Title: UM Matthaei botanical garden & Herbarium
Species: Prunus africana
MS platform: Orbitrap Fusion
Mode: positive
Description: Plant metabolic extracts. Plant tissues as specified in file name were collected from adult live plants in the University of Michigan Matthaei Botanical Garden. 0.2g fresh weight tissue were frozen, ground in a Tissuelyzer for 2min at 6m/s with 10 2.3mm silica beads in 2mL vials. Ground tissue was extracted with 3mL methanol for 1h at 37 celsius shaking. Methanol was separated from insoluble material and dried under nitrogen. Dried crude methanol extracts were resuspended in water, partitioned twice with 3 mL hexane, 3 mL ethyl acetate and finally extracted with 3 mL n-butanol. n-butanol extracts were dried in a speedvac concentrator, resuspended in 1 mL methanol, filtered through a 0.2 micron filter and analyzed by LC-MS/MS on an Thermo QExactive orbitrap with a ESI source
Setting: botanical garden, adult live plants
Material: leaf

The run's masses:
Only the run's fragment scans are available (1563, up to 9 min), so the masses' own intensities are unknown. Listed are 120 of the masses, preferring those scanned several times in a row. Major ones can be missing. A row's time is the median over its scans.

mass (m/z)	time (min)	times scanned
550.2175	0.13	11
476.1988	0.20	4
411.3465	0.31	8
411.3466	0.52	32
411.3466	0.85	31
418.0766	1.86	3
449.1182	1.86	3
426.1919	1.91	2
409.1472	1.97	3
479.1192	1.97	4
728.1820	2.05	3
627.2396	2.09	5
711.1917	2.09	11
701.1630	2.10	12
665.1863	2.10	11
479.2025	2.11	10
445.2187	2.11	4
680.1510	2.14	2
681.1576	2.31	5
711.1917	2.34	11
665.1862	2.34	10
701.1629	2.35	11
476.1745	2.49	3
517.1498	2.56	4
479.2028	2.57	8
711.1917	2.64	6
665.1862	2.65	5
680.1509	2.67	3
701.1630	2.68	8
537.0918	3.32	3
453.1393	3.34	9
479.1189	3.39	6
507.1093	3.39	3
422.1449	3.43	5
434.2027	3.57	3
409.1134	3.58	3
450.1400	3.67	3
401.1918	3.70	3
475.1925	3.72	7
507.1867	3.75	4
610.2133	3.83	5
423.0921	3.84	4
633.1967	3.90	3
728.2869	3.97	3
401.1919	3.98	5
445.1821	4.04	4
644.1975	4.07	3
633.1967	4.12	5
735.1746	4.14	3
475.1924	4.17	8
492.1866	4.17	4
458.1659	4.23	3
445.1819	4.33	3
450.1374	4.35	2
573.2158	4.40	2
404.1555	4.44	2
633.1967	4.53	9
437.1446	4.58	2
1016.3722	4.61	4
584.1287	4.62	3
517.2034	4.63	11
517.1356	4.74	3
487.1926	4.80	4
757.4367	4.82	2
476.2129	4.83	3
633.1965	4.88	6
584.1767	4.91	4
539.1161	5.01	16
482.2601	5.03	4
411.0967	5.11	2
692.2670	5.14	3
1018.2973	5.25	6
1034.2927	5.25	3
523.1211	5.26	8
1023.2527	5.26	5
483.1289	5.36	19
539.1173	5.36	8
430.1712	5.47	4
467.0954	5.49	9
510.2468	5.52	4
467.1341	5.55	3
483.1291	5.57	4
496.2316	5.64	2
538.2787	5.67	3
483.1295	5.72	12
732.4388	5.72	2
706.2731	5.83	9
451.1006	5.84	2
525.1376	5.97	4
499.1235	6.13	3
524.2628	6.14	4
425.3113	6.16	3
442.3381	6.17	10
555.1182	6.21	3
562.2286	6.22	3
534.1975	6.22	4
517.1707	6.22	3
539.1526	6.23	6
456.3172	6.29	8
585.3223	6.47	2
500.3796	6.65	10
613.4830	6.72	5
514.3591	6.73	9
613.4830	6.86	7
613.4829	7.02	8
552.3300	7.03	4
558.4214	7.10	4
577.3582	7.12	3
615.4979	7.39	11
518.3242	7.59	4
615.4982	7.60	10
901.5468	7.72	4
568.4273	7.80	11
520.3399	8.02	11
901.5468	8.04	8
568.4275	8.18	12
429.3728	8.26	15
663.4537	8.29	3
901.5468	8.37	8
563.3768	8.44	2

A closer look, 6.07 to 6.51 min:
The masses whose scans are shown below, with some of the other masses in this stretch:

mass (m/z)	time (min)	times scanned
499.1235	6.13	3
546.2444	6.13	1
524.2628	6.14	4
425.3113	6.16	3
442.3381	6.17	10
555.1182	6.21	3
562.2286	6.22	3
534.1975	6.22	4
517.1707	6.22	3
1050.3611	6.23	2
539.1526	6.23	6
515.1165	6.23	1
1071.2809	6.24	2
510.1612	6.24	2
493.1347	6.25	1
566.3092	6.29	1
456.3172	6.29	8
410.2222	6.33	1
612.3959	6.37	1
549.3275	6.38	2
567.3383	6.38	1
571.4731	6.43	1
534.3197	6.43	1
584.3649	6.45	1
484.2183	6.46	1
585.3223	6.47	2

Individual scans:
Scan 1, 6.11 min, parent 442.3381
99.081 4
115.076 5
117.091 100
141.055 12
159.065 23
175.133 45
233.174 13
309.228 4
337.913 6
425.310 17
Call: [M+NH4]+ of C21H44O8, probably PPG (7), CC(O)COC(C)COC(C)COC(C)COC(C)COC(C)COC(C)CO.
Peaks: 99.081: C6H11O+; 115.076: C6H11O2+; 117.091: C6H13O2+; 141.055: C7H9O3+; 159.065: C7H11O4+; 175.133: C9H19O3+
Structure candidates for C21H44O8 [M+NH4]+, most likely first: PPG (7), CC(O)COC(C)COC(C)COC(C)COC(C)COC(C)COC(C)CO (74%); CC(O)COCC(C)OCC(C)OCC(C)OCC(C)OCC(C)OCC(C)O (4%); other (22%)

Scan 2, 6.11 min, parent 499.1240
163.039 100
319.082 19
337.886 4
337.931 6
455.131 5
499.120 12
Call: [M+H-H2O]+ of C25H24O12; best candidate, uncertain: Isochlorogenic acid A, O=C(C=Cc1ccc(O)c(O)c1)OC1CC(O)(C(=O)O)CC(OC(=O)C=Cc2ccc(O)c(O)c2)C1O. This scan alone may not settle the call.
Peaks: 163.039: C9H7O3+; 319.082: C16H15O7+; 499.120: precursor
Structure candidates, most likely first: Isochlorogenic acid A, O=C(C=Cc1ccc(O)c(O)c1)OC1CC(O)(C(=O)O)CC(OC(=O)C=Cc2ccc(O)c(O)c2)C1O as [M+H-H2O]+ (61%); 3,4-di-O-caffeoylquinic acid, O=C(C=Cc1ccc(O)c(O)c1)OC1CC(O)(C(=O)O)CC(O)C1OC(=O)C=Cc1ccc(O)c(O)c1 as [M+H-H2O]+ (6%); Cynarin, O=C(C=Cc1ccc(O)c(O)c1)OC1CC(OC(=O)C=Cc2ccc(O)c(O)c2)(C(=O)O)CC(O)C1O as [M+H-H2O]+ (5%); 3,4-Dicaffeoyl-1,5-quinolactone, O=C(C=Cc1ccc(O)c(O)c1)OC1CC2(O)CC(OC2=O)C1OC(=O)C=Cc1ccc(O)c(O)c1 as [M+H]+ (4%); other (24%)

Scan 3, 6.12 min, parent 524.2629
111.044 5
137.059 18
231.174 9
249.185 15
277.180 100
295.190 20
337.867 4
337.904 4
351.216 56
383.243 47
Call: Ion formula probably C23H43NO10P+. This ion alone may not settle the call.
Peaks: 111.044: C6H7O2+; 137.059: C8H9O2+; 249.185: C16H25O2+; 277.180: C17H25O3+; 295.190: C17H27O4+; 351.216: C20H31O5+; 383.243: C21H35O6+

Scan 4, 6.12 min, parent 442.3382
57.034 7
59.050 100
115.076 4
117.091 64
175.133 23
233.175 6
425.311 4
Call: [M+NH4]+ of C21H44O8, probably PPG (7), CC(O)COC(C)COC(C)COC(C)COC(C)COC(C)COC(C)CO.
Peaks: 57.034: C3H5O+; 59.050: C3H7O+; 115.076: C6H11O2+; 117.091: C6H13O2+; 175.133: C9H19O3+; 233.175: C12H25O4+; 425.311: C21H45O8+ (NH3 lost)
Structure candidates for C21H44O8 [M+NH4]+, most likely first: PPG (7), CC(O)COC(C)COC(C)COC(C)COC(C)COC(C)COC(C)CO (86%); CC(O)COCC(C)OCC(C)OCC(C)OCC(C)OCC(C)OCC(C)O (3%); other (11%)

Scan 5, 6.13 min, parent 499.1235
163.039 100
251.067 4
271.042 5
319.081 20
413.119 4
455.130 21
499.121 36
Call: Ion formula probably C23H24NaO11+.
Peaks: 163.039: C9H7O3+; 271.042: C9H12NaO8+; 319.081: C16H15O7+; 499.121: precursor

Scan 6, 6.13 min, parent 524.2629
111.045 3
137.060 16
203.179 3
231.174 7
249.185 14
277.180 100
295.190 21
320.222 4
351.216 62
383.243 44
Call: Ion formula probably C23H43NO10P+. This ion alone may not settle the call.
Peaks: 137.060: C8H9O2+; 231.174: C16H23O+; 249.185: C16H25O2+; 277.180: C17H25O3+; 295.190: C17H27O4+; 351.216: C20H31O5+; 383.243: C21H35O6+

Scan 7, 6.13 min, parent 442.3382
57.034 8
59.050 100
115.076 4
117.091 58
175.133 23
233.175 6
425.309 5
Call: [M+NH4]+ of C21H44O8, probably PPG (7), CC(O)COC(C)COC(C)COC(C)COC(C)COC(C)COC(C)CO.
Peaks: 57.034: C3H5O+; 59.050: C3H7O+; 115.076: C6H11O2+; 117.091: C6H13O2+; 175.133: C9H19O3+; 233.175: C12H25O4+
Structure candidates for C21H44O8 [M+NH4]+, most likely first: PPG (7), CC(O)COC(C)COC(C)COC(C)COC(C)COC(C)COC(C)CO (86%); CC(O)COCC(C)OCC(C)OCC(C)OCC(C)OCC(C)OCC(C)O (3%); other (11%)

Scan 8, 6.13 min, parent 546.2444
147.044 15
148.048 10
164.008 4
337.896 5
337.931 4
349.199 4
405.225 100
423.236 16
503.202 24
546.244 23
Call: C23H42NNaO10P+; most likely C23H42NO10P as [M+Na]+. No structure assigned.
Peaks: 147.044: C9H7O2+; 164.008: C2H8NNaO4P+; 349.199: C18H30NaO5+; 405.225: C21H34NaO6+; 423.236: C21H36NaO7+; 503.202: C21H37NaO10P+ (C2H5N lost); 546.244: precursor
Structure candidates for C23H42NO10P [M+Na]+, most likely first: CCCCCC(O)C=CC1C(O)CC(O)C1CC=CCC(=O)OC(CO)COP(=O)(O)OCCN (in silico) (20%); other (80%)

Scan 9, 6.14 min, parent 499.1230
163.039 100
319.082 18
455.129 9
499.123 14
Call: Ion formula probably C23H24NaO11+.
Peaks: 163.039: C9H7O3+; 319.082: C16H15O7+; 499.123: precursor

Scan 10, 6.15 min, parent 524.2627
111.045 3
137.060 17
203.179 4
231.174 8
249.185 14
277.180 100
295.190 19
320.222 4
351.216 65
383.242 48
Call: Appears at about the same time as scan 8, and the two masses fit one molecule, C23H42NO10P, as [M+Na]+ there and [M+H]+ here. The ion is then C23H43NO10P+.
Peaks: 137.060: C8H9O2+; 231.174: C16H23O+; 249.185: C16H25O2+; 277.180: C17H25O3+; 295.190: C17H27O4+; 320.222: C19H30NO3+; 351.216: C20H31O5+; 383.242: C21H35O6+

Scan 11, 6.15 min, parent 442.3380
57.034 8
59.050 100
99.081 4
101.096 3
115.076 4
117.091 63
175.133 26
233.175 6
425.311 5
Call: [M+NH4]+ of C21H44O8, probably PPG (7), CC(O)COC(C)COC(C)COC(C)COC(C)COC(C)COC(C)CO.
Peaks: 57.034: C3H5O+; 59.050: C3H7O+; 117.091: C6H13O2+; 175.133: C9H19O3+; 233.175: C12H25O4+; 425.311: C21H45O8+ (NH3 lost)
Structure candidates for C21H44O8 [M+NH4]+, most likely first: PPG (7), CC(O)COC(C)COC(C)COC(C)COC(C)COC(C)COC(C)CO (86%); CC(O)COCC(C)OCC(C)OCC(C)OCC(C)OCC(C)OCC(C)O (3%); other (11%)

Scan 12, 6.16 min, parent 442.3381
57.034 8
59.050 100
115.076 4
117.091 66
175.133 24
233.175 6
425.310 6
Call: [M+NH4]+ of C21H44O8, probably PPG (7), CC(O)COC(C)COC(C)COC(C)COC(C)COC(C)COC(C)CO. Likely class: Organooxygen compounds.
Peaks: 57.034: C3H5O+; 59.050: C3H7O+; 117.091: C6H13O2+; 175.133: C9H19O3+; 233.175: C12H25O4+
Structure candidates for C21H44O8 [M+NH4]+, most likely first: PPG (7), CC(O)COC(C)COC(C)COC(C)COC(C)COC(C)COC(C)CO (86%); CC(O)COCC(C)OCC(C)OCC(C)OCC(C)OCC(C)OCC(C)O (3%); other (11%)

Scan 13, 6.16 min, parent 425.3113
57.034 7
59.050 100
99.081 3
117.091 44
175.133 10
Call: Comes out with scan 1, and the two masses fit one molecule, C21H44O8, as [M+NH4]+ there and [M+H]+ here. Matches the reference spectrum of PPG (7). Formula C21H44O8, ion [M+H]+, structure CC(O)COC(C)COC(C)COC(C)COC(C)COC(C)COC(C)CO. No standard was run, so an isomer is possible.
Peaks: 57.034: C3H5O+; 59.050: C3H7O+; 99.081: C6H11O+; 117.091: C6H13O2+; 175.133: C9H19O3+

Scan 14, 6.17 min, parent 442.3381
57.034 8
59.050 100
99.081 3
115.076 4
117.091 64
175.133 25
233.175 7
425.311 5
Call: [M+NH4]+ of C21H44O8, probably PPG (7), CC(O)COC(C)COC(C)COC(C)COC(C)COC(C)COC(C)CO.
Peaks: 57.034: C3H5O+; 59.050: C3H7O+; 115.076: C6H11O2+; 117.091: C6H13O2+; 175.133: C9H19O3+; 233.175: C12H25O4+; 425.311: C21H45O8+ (NH3 lost)
Structure candidates for C21H44O8 [M+NH4]+, most likely first: PPG (7), CC(O)COC(C)COC(C)COC(C)COC(C)COC(C)COC(C)CO (86%); CC(O)COCC(C)OCC(C)OCC(C)OCC(C)OCC(C)OCC(C)O (3%); other (11%)

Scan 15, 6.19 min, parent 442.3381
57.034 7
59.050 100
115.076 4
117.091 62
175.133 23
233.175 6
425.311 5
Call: [M+NH4]+ of C21H44O8, probably PPG (7), CC(O)COC(C)COC(C)COC(C)COC(C)COC(C)COC(C)CO.
Peaks: 57.034: C3H5O+; 59.050: C3H7O+; 115.076: C6H11O2+; 117.091: C6H13O2+; 175.133: C9H19O3+; 233.175: C12H25O4+; 425.311: C21H45O8+ (NH3 lost)
Structure candidates for C21H44O8 [M+NH4]+, most likely first: PPG (7), CC(O)COC(C)COC(C)COC(C)COC(C)COC(C)COC(C)CO (86%); CC(O)COCC(C)OCC(C)OCC(C)OCC(C)OCC(C)OCC(C)O (3%); other (11%)

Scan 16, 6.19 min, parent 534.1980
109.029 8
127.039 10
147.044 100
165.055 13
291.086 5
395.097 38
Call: C26H32NO11+; most likely C26H28O11 as [M+NH4]+. No structure assigned.
Peaks: 109.029: C6H5O2+; 127.039: C6H7O3+; 147.044: C9H7O2+; 165.055: C9H9O3+; 291.086: C15H15O6+; 395.097: C18H19O10+

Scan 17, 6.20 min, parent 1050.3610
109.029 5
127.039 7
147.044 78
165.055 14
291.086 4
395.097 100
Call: Appears at about the same time as scan 16, and the two masses fit one molecule, C26H28O11, as [M+NH4]+ there and [2M+NH4]+ here. The ion is then C52H60NO22+.
Peaks: 109.029: C6H5O2+; 127.039: C6H7O3+; 147.044: C9H7O2+; 165.055: C9H9O3+; 395.097: C18H19O10+

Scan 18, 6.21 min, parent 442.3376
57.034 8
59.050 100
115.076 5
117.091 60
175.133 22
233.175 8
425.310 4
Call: [M+NH4]+ of C21H44O8, probably PPG (7), CC(O)COC(C)COC(C)COC(C)COC(C)COC(C)COC(C)CO.
Peaks: 57.034: C3H5O+; 59.050: C3H7O+; 115.076: C6H11O2+; 117.091: C6H13O2+; 175.133: C9H19O3+; 233.175: C12H25O4+
Structure candidates for C21H44O8 [M+NH4]+, most likely first: PPG (7), CC(O)COC(C)COC(C)COC(C)COC(C)COC(C)COC(C)CO (86%); CC(O)COCC(C)OCC(C)OCC(C)OCC(C)OCC(C)OCC(C)O (3%); other (11%)

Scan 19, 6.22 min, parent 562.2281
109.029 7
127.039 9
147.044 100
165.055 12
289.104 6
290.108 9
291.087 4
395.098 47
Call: C28H36NO11+; most likely C28H32O11 as [M+NH4]+. No structure assigned.
Peaks: 109.029: C6H5O2+; 127.039: C6H7O3+; 147.044: C9H7O2+; 165.055: C9H9O3+; 395.098: C18H19O10+

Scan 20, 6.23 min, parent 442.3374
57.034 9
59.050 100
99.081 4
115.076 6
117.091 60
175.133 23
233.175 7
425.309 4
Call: [M+NH4]+ of C21H44O8, probably PPG (7), CC(O)COC(C)COC(C)COC(C)COC(C)COC(C)COC(C)CO.
Peaks: 57.034: C3H5O+; 59.050: C3H7O+; 99.081: C6H11O+; 115.076: C6H11O2+; 117.091: C6H13O2+; 175.133: C9H19O3+; 233.175: C12H25O4+
Structure candidates for C21H44O8 [M+NH4]+, most likely first: PPG (7), CC(O)COC(C)COC(C)COC(C)COC(C)COC(C)COC(C)CO (86%); CC(O)COCC(C)OCC(C)OCC(C)OCC(C)OCC(C)OCC(C)O (3%); other (11%)

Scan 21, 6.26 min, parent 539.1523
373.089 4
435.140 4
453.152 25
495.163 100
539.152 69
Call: Elutes with scan 16, and the two masses fit one molecule, C26H28O11, as [M+NH4]+ there and [M+Na]+ here. So this ion is probably C26H28NaO11+.
Peaks: 453.152: C23H26NaO8+ (C3H2O3 lost); 495.163: C25H28NaO9+ (CO2 lost); 539.152: precursor
Structure candidates for C26H28O11 [M+Na]+, most likely first: O=C(O)CC(=O)OCC1OC(OCCc2ccccc2)C(OC(=O)C=Cc2ccc(O)cc2)C(O)C1O (in silico) (12%); other (88%)

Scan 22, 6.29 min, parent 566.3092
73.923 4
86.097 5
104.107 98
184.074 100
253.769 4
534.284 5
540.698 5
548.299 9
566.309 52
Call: Ion formula probably C26H49NO10P+.
Peaks: 86.097: C5H12N+; 104.107: C5H14NO+; 184.074: C5H15NO4P+; 534.284: C25H45NO9P+ (CH4O lost); 548.299: C26H47NO9P+ (H2O lost); 566.309: precursor

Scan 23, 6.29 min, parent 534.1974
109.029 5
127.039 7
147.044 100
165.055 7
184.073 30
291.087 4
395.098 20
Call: Ion formula C26H32NO11+; adduct and structure open.
Peaks: 109.029: C6H5O2+; 127.039: C6H7O3+; 147.044: C9H7O2+; 165.055: C9H9O3+; 395.098: C18H19O10+

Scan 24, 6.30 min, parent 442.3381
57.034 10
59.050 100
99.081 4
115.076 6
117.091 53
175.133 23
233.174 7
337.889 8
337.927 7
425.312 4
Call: [M+NH4]+ of C21H44O8, probably PPG (7), CC(O)COC(C)COC(C)COC(C)COC(C)COC(C)COC(C)CO.
Peaks: 57.034: C3H5O+; 59.050: C3H7O+; 115.076: C6H11O2+; 117.091: C6H13O2+; 175.133: C9H19O3+; 233.174: C12H25O4+; 425.312: C21H45O8+ (NH3 lost)
Structure candidates for C21H44O8 [M+NH4]+, most likely first: PPG (7), CC(O)COC(C)COC(C)COC(C)COC(C)COC(C)COC(C)CO (86%); CC(O)COCC(C)OCC(C)OCC(C)OCC(C)OCC(C)OCC(C)O (3%); other (11%)

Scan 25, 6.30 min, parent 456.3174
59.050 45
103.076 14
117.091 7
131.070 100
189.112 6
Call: C21H46NO9+; most likely C21H42O9 as [M+NH4]+. No structure assigned.
Peaks: 59.050: C3H7O+; 103.076: C5H11O2+; 117.091: C6H13O2+; 131.070: C6H11O3+; 189.112: C9H17O4+
Structure candidates for C21H42O9 [M+NH4]+, most likely first: CC(O)COC(C)COC(C)COC(C)COC(C)COC(C)COC(C)C(=O)O (in silico) (15%); CC(O)COC(C)COC(C)COC(C)COC(C)COC(C)COCCC(=O)O (5%); other (80%)

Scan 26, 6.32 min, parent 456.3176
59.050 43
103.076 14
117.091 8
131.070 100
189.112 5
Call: C21H46NO9+; most likely C21H42O9 as [M+NH4]+. No structure assigned.
Peaks: 59.050: C3H7O+; 103.076: C5H11O2+; 117.091: C6H13O2+; 131.070: C6H11O3+; 189.112: C9H17O4+
Structure candidates for C21H42O9 [M+NH4]+, most likely first: CC(O)COC(C)COC(C)COC(C)COC(C)COC(C)COC(C)C(=O)O (in silico) (15%); CC(O)COC(C)COC(C)COC(C)COC(C)COC(C)COCCC(=O)O (5%); other (80%)

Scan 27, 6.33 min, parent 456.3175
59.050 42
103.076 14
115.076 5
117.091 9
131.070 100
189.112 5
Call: C21H46NO9+; most likely C21H42O9 as [M+NH4]+. No structure assigned. Likely class: Organooxygen compounds.
Peaks: 59.050: C3H7O+; 103.076: C5H11O2+; 115.076: C6H11O2+; 117.091: C6H13O2+; 131.070: C6H11O3+; 189.112: C9H17O4+
Structure candidates for C21H42O9 [M+NH4]+, most likely first: CC(O)COC(C)COC(C)COC(C)COC(C)COC(C)COC(C)C(=O)O (in silico) (15%); CC(O)COC(C)COC(C)COC(C)COC(C)COC(C)COCCC(=O)O (5%); other (80%)

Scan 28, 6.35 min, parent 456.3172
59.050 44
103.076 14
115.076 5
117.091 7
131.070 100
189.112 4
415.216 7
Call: C21H46NO9+; most likely C21H42O9 as [M+NH4]+. No structure assigned.
Peaks: 59.050: C3H7O+; 103.076: C5H11O2+; 115.076: C6H11O2+; 117.091: C6H13O2+; 131.070: C6H11O3+; 189.112: C9H17O4+
Structure candidates for C21H42O9 [M+NH4]+, most likely first: CC(O)COC(C)COC(C)COC(C)COC(C)COC(C)COC(C)C(=O)O (in silico) (15%); CC(O)COC(C)COC(C)COC(C)COC(C)COC(C)COCCC(=O)O (5%); other (80%)

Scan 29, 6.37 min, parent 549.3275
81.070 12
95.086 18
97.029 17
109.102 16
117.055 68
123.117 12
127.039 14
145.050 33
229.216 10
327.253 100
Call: C27H49O11+; most likely C27H48O11 as [M+H]+. No structure assigned.
Peaks: 81.070: C6H9+; 95.086: C7H11+; 97.029: C5H5O2+; 109.102: C8H13+; 117.055: C5H9O3+; 123.117: C9H15+; 127.039: C6H7O3+; 145.050: C6H9O4+; 229.216: C14H29O2+; 327.253: C19H35O4+

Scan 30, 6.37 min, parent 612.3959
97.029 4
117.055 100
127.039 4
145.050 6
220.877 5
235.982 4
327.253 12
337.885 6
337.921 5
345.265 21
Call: Ion formula probably C29H58NO12+. This ion alone may not settle the call.
Peaks: 117.055: C5H9O3+; 145.050: C6H9O4+; 327.253: C19H35O4+; 345.265: C19H37O5+

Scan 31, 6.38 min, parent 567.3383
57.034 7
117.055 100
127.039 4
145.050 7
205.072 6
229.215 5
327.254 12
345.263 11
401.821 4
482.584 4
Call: Ion formula probably C27H51O12+. This ion alone may not settle the call.
Peaks: 57.034: C3H5O+; 117.055: C5H9O3+; 127.039: C6H7O3+; 145.050: C6H9O4+; 205.072: C8H13O6+; 327.254: C19H35O4+

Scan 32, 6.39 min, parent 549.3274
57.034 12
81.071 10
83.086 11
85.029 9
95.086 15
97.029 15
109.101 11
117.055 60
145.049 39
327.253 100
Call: C27H49O11+; most likely C27H48O11 as [M+H]+. No structure assigned.
Peaks: 57.034: C3H5O+; 81.071: C6H9+; 83.086: C6H11+; 85.029: C4H5O2+; 95.086: C7H11+; 97.029: C5H5O2+; 109.101: C8H13+; 117.055: C5H9O3+; 145.049: C6H9O4+; 327.253: C19H35O4+

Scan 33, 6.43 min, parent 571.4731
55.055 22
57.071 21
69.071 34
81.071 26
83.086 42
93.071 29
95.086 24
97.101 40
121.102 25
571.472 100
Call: Ion formula probably C37H63O4+.
Peaks: 55.055: C4H7+; 57.071: C4H9+; 69.071: C5H9+; 81.071: C6H9+; 83.086: C6H11+; 93.071: C7H9+; 95.086: C7H11+; 97.101: C7H13+; 121.102: C9H13+; 571.472: precursor

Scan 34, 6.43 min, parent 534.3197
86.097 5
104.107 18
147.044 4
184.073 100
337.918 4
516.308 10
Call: Likely the lipid PC 18:2 (C26H48NO8P, [M+H]+).
Peaks: 86.097: C5H12N+; 104.107: C5H14NO+; 184.073: C5H15NO4P+

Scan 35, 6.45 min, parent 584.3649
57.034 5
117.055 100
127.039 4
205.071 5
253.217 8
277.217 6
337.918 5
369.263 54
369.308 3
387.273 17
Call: Ion formula probably C27H54NO12+. This ion alone may not settle the call.
Peaks: 57.034: C3H5O+; 117.055: C5H9O3+; 127.039: C6H7O3+; 205.071: C8H13O6+; 253.217: C16H29O2+; 277.217: C18H29O2+

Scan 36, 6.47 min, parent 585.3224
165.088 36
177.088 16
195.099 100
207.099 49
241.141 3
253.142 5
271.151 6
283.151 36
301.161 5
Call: No confident formula. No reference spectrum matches.

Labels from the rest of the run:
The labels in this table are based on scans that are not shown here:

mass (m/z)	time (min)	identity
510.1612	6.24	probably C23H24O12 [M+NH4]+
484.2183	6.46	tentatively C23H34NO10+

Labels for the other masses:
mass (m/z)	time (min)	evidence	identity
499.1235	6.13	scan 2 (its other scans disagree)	tentatively Isochlorogenic acid A, C25H24O12 [M+H-H2O]+
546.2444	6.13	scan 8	probably C23H42NO10P [M+Na]+
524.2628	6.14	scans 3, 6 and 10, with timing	probably [M+H]+ of the molecule that gives 546.2444 (C23H42NO10P)
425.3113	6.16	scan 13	putatively PPG (7), C21H44O8 [M+H]+, usually a lab contaminant
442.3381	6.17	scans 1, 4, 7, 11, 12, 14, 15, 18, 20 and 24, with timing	probably [M+NH4]+ of the molecule that gives 425.3113 (putatively PPG (7)), usually a lab contaminant
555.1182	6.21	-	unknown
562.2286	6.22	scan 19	probably C28H32O11 [M+NH4]+
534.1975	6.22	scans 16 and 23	probably C26H28O11 [M+NH4]+
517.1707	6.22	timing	probably [M+H]+ of the molecule that gives 534.1975 (C26H28O11)
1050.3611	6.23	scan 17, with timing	probably [2M+NH4]+ of the molecule that gives 534.1975 (C26H28O11)
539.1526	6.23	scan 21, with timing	probably [M+Na]+ of the molecule that gives 534.1975 (C26H28O11)
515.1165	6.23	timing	probably [M+Na]+ of the molecule that gives 510.1612 (C23H24O12)
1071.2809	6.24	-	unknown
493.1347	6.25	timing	probably [M+H]+ of the molecule that gives 510.1612 (C23H24O12)
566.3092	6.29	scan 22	tentatively C26H49NO10P+
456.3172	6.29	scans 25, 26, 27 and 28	probably C21H42O9 [M+NH4]+
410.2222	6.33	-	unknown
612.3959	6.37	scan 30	tentatively C29H58NO12+
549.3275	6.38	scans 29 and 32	probably C27H48O11 [M+H]+
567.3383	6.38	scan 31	tentatively C27H51O12+
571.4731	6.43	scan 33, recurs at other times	tentatively C37H63O4+ (perhaps background, or a peak's tail)
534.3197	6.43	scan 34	likely PC 18:2, C26H48NO8P [M+H]+
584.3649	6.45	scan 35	tentatively C27H54NO12+
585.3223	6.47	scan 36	unknown

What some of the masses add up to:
- At 6.13 min, 2 masses probably come from one molecule, C23H42NO10P: 546.2444 [M+Na]+ and 524.2628 [M+H]+.
- At 6.16 min, 2 masses probably come from one molecule, putatively PPG (7) (C21H44O8), usually a lab contaminant: 425.3113 [M+H]+ and 442.3381 [M+NH4]+.
- At 6.22 min, 4 masses probably come from one molecule, C26H28O11: 534.1975 [M+NH4]+, 517.1707 [M+H]+, 539.1526 [M+Na]+ and 1050.3611 [2M+NH4]+.
- At 6.24 min, 3 masses probably come from one molecule, C23H24O12: 510.1612 [M+NH4]+, 493.1347 [M+H]+ and 515.1165 [M+Na]+.